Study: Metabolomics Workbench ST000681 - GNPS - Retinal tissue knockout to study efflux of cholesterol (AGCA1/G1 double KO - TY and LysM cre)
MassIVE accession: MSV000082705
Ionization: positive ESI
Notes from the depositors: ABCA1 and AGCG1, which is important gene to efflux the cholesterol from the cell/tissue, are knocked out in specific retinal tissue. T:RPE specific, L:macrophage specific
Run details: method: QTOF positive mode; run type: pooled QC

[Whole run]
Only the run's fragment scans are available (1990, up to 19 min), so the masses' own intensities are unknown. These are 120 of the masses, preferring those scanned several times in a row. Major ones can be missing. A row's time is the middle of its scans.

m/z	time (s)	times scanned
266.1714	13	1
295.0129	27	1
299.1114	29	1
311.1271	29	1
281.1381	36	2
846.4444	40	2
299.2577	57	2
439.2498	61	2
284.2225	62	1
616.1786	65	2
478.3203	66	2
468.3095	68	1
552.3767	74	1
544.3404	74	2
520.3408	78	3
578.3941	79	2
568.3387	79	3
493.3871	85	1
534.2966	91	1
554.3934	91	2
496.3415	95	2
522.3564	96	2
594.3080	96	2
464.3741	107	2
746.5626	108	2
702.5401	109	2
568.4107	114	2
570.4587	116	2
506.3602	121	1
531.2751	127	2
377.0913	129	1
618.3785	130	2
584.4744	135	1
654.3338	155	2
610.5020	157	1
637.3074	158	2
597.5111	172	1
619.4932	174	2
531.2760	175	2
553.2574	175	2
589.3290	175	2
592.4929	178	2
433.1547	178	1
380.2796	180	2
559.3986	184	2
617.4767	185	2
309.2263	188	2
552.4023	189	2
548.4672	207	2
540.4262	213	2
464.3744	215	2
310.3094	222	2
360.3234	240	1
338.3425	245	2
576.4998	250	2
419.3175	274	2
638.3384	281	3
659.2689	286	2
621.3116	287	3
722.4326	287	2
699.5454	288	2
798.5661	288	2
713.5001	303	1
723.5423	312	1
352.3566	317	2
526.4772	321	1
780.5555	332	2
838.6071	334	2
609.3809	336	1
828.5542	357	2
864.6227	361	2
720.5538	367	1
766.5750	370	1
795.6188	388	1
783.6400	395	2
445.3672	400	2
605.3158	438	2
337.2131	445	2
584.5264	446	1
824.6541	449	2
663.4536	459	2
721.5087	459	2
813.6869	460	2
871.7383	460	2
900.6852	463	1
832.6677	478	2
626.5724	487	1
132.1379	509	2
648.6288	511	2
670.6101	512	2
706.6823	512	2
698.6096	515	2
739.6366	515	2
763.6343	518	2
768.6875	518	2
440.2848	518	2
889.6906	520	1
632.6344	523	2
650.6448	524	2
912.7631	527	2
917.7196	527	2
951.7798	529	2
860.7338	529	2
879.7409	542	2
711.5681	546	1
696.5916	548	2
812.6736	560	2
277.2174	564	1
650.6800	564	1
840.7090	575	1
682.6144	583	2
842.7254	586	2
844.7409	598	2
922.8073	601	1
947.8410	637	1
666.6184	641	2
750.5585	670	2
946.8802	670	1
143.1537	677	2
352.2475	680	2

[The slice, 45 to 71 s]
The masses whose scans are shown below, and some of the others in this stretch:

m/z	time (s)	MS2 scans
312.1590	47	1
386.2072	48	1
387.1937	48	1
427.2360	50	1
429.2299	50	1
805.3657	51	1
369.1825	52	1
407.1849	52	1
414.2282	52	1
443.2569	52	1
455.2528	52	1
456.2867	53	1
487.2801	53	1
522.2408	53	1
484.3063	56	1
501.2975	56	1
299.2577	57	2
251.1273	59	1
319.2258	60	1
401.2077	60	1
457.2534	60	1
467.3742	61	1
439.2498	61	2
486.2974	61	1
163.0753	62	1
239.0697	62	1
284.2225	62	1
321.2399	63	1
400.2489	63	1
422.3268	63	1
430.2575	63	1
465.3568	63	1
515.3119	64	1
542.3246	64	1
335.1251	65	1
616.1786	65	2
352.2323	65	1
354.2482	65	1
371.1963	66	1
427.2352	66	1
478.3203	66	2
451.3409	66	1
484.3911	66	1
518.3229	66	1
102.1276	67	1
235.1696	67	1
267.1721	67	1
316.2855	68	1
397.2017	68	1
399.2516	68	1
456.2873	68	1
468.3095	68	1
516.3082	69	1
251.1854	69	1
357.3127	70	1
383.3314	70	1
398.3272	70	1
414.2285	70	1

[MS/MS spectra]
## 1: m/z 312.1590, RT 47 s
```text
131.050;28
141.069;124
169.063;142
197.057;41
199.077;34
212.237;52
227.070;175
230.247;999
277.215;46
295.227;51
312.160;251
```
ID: Best ion formula, uncertain: C19H22NO3+. Some main peaks are unassigned, so the spectrum may be mixed.

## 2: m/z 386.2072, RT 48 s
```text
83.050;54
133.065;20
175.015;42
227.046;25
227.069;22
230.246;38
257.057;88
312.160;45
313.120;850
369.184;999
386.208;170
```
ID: Best ion formula, uncertain: C19H33NO5P+. Estimated probability 0.57.
Peak formulas, by exact mass:
  386.208 C19H33NO5P+ (precursor)
  369.184 C19H30O5P+ (loss of NH3)
  313.120 C15H22O5P+ (loss of C4H11N)
  257.057 C11H14O5P+
  175.015 C6H8O4P+
  83.050 C5H7O+

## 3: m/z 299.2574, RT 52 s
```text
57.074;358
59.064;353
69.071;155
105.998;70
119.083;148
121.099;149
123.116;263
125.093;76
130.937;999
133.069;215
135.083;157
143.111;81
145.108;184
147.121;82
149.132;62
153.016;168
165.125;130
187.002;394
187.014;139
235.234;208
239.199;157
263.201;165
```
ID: Best ion formula, uncertain: C18H35O3+. A better scan would help confirm this. Some main peaks are unassigned, so the spectrum may be mixed.

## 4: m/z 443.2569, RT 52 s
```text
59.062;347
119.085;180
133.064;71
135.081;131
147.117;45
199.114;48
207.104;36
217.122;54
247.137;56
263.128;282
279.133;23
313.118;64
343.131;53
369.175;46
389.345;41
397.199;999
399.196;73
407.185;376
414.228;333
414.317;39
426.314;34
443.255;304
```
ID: By mass alone: 135.081 C9H11O+, 119.085 C9H11+.

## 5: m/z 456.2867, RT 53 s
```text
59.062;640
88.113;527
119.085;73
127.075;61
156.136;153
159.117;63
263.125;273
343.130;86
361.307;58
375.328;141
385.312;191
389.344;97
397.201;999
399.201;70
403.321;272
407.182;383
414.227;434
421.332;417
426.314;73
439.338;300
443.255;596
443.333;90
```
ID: By mass alone: 159.117 C12H15+, 119.085 C9H11+.

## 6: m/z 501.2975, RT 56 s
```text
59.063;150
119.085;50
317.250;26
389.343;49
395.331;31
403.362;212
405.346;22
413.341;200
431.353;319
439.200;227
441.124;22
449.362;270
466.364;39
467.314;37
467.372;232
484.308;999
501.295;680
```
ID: Best ion formula, uncertain: C26H46O7P+. This ion alone may not settle the call. Some main peaks are unassigned, so the spectrum may be mixed.

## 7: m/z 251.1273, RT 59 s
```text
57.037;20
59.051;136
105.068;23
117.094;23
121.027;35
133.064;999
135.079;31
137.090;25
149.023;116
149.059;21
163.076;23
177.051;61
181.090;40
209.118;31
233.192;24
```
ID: Likely formula C14H18O4 ([M+H]+, ion C14H19O4+). Estimated probability 0.77. Class: Benzene and substituted derivatives.
Peak formulas, by exact mass:
  149.023 C8H5O3+
  133.064 C9H9O+

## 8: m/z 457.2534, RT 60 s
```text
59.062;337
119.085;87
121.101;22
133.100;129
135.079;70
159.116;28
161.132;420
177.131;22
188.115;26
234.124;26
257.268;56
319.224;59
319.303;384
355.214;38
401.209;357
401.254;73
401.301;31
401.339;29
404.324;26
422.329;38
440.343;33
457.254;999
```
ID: By mass alone: 161.132 C12H17+, 159.116 C12H15+, 133.100 C10H13+, 121.101 C9H13+, 119.085 C9H11+.

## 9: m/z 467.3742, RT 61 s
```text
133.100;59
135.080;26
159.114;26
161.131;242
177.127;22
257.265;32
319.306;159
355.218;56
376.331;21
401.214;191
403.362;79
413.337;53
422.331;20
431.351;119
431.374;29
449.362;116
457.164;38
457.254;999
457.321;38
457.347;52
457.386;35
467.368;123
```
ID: Precursor loses H2O to 449.362, 2 H2O to 431.351.

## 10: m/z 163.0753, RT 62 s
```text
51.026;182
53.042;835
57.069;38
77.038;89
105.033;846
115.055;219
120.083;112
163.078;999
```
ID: By mass alone: 115.055 C9H7+, 77.038 C6H5+.

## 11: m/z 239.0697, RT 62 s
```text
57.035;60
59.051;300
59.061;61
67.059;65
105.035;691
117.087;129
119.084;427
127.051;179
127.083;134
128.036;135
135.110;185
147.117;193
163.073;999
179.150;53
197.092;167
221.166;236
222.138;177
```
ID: Best ion formula, uncertain: C15H11O3+. This spectrum alone may not be enough to confirm it. Some main peaks are unassigned, so the spectrum may be mixed.

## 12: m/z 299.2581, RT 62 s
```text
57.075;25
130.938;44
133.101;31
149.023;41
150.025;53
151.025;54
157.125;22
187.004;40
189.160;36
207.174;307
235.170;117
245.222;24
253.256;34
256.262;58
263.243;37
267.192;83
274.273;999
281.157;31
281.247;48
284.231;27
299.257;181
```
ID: Best ion formula, uncertain: C18H35O3+. Some main peaks are unassigned, so the spectrum may be mixed.

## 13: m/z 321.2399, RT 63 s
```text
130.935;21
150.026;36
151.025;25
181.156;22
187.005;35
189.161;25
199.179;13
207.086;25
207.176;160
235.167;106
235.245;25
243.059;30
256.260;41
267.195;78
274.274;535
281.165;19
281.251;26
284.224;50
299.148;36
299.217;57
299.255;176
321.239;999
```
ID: Best ion formula, uncertain: C18H34NaO3+. This ion alone may not settle the call.

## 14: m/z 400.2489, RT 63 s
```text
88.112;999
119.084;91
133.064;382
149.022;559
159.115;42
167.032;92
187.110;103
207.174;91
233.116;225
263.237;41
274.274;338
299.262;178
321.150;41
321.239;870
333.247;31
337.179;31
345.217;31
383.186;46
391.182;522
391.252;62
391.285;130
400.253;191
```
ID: Best ion formula, uncertain: C24H34NO4+. Estimated probability 0.75.
Peak formulas, by exact mass:
  263.237 C18H31O+
  233.116 C14H17O3+
  207.174 C14H23O+
  187.110 C13H15O+
  149.022 C8H5O3+
  133.064 C9H9O+
  119.084 C9H11+
  88.112 C5H14N+
Chance of each structure for C24H35NO5 [M+H-H2O]+:
  Decoquinate, CCCCCCCCCCOc1cc2c(O)c(C(=O)OCC)cnc2cc1OCC (26%)
  other (74%)

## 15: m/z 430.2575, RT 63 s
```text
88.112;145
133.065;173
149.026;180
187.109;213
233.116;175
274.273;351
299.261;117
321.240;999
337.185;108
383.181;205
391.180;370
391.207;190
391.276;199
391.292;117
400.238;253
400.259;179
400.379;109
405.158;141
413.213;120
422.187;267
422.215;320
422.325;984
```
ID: By mass alone: 88.112 C5H14N+.

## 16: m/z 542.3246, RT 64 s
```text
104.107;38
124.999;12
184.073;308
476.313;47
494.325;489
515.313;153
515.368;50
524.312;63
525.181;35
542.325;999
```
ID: Tentatively the lipid LPC 18:2 (C26H50NO7P, [M+Na]+). This ion alone may not settle the call. Estimated probability 0.68.
Peak formulas, by exact mass:
  542.325 C26H50NNaO7P+ (precursor)
  524.312 C26H48NNaO6P+ (loss of H2O)
  515.313 C25H49NaO7P+ (loss of HCN)
  494.325 C24H49NO7P+ (loss of C2HNa)
  104.107 C5H14NO+

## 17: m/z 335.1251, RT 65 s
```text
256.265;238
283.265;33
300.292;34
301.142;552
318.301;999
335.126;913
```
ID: Composition C19H20NaO4+; not identified further. This ion alone may not settle the call. Some main peaks are unassigned, so the spectrum may be mixed.

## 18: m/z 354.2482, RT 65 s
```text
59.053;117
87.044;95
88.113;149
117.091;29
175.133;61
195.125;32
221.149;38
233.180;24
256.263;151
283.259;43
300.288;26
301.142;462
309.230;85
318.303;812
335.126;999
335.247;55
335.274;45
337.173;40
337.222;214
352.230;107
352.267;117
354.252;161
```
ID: Precursor loses NH3 to 337.222. By mass alone: 87.044 C4H7O2+.

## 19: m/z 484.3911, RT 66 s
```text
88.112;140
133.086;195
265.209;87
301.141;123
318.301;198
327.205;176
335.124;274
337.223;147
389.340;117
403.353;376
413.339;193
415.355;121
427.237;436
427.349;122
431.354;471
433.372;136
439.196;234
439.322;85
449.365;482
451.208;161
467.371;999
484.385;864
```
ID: By mass alone: 88.112 C5H14N+.

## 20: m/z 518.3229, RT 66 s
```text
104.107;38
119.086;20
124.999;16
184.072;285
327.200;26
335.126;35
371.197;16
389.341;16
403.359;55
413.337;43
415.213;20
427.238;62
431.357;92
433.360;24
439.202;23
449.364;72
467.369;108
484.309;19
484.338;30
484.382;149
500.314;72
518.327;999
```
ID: By mass alone: 119.086 C9H11+, 104.107 C5H14NO+.

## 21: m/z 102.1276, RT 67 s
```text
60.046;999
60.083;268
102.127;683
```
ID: Best ion formula, uncertain: C6H16N+. Some main peaks are unassigned, so the spectrum may be mixed.

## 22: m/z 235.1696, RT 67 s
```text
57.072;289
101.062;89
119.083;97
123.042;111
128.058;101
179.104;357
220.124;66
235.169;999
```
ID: Best ion formula, uncertain: C15H23O2+. This spectrum alone may not be enough to confirm it.

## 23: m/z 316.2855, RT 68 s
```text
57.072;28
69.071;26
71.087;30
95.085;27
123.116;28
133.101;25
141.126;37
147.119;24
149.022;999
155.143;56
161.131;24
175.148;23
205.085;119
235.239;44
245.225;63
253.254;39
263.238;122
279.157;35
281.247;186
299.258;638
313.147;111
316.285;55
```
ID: Likely formula C18H34O3 ([M+NH4]+, ion C18H38NO3+).

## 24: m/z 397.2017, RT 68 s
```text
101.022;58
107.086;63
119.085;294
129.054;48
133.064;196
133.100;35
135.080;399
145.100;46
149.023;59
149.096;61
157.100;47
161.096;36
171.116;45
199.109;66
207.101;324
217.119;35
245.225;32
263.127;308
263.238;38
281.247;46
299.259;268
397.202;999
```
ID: Best ion formula, uncertain: C24H29O5+. Estimated probability 0.58.
Peak formulas, by exact mass:
  397.202 C24H29O5+ (precursor)
  263.127 C15H19O4+
  207.101 C12H15O3+
  171.116 C13H15+
  161.096 C11H13O+
  149.096 C10H13O+
  149.023 C8H5O3+
  145.100 C11H13+
  135.080 C9H11O+
  133.100 C10H13+
  133.064 C9H9O+
  129.054 C6H9O3+
  119.085 C9H11+
  107.086 C8H11+
  101.022 C4H5O3+
Chance of each structure for C24H30O6 [M+H-H2O]+:
  Dimethyldibenzylidene sorbitol, Cc1ccc(C2OC3COC(c4ccc(C)c(C)c4)OC3C(C(O)CO)O2)cc1C (10%)
  Cc1cc(C)cc(C2OC3COC(c4cc(C)cc(C)c4)OC3C(C(O)CO)O2)c1 (3%)
  other (87%)

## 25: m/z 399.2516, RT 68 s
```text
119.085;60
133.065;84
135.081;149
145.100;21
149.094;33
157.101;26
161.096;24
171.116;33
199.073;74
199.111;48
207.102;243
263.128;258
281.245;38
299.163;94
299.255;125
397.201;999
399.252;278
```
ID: Best ion formula, uncertain: C18H40O7P+. A better scan would help confirm this. Some main peaks are unassigned, so the spectrum may be mixed.

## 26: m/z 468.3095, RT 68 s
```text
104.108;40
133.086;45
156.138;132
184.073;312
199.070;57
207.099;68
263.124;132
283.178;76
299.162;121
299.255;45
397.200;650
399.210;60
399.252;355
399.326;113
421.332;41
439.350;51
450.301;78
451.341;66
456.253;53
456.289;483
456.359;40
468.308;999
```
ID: Fragments are those of a lysophosphatidylcholine. Mass fits LPC 14:0, C22H46NO7P, as [M+H]+.
Peak formulas, by exact mass:
  468.308 C22H47NO7P+ (precursor)
  299.162 C12H28O6P+
  184.073 C5H15NO4P+
  156.138 C9H18NO+
  133.086 C6H13O3+
  104.108 C5H14NO+

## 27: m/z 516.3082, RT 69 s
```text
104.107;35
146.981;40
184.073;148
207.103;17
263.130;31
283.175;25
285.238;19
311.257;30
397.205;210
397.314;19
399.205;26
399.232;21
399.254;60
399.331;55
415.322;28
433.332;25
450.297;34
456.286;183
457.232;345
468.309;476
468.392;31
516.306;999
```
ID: Precursor loses C3H9N to 457.232, C2H4O2 to 456.286. By mass alone: 104.107 C5H14NO+. Candidate ion formulas, none certain: C24H48NNaO7P+, score 0.23.

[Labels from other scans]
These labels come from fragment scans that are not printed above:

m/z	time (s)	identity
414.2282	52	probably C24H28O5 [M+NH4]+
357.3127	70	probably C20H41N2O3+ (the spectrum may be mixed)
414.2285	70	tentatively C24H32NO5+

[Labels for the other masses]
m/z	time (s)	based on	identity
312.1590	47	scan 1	tentatively C19H22NO3+ (the spectrum may be mixed)
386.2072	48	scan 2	tentatively C19H33NO5P+
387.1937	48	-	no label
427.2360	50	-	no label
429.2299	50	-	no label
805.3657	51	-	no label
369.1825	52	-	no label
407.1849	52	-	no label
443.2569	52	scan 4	no label
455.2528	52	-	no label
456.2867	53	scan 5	no label
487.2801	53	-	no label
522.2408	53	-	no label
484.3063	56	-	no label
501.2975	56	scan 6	tentatively C26H46O7P+ (the spectrum may be mixed)
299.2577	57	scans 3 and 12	tentatively C18H35O3+ (the spectrum may be mixed)
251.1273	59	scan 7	probably C14H18O4 [M+H]+
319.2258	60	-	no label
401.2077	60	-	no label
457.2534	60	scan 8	no label
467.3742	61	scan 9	no label
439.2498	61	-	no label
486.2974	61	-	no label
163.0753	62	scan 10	no label
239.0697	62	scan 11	tentatively C15H11O3+ (the spectrum may be mixed)
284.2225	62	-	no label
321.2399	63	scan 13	tentatively C18H34NaO3+
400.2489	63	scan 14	tentatively C24H34NO4+
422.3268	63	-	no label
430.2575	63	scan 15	no label
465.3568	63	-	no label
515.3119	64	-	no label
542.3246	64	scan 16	tentatively LPC 18:2, C26H50NO7P [M+Na]+
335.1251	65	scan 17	probably C19H20NaO4+ (the spectrum may be mixed)
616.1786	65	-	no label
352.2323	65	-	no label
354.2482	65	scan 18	no label
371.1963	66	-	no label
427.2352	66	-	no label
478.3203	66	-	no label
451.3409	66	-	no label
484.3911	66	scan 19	no label
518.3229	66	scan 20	no label
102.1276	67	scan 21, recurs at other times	tentatively C6H16N+ (the spectrum may be mixed) (perhaps background, or a peak's tail)
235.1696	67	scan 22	tentatively C15H23O2+
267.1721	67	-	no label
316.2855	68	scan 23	probably C18H34O3 [M+NH4]+
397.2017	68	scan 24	tentatively C24H29O5+
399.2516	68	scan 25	tentatively C18H40O7P+ (the spectrum may be mixed)
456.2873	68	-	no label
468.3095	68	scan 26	LPC 14:0, C22H46NO7P [M+H]+
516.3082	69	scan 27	no label
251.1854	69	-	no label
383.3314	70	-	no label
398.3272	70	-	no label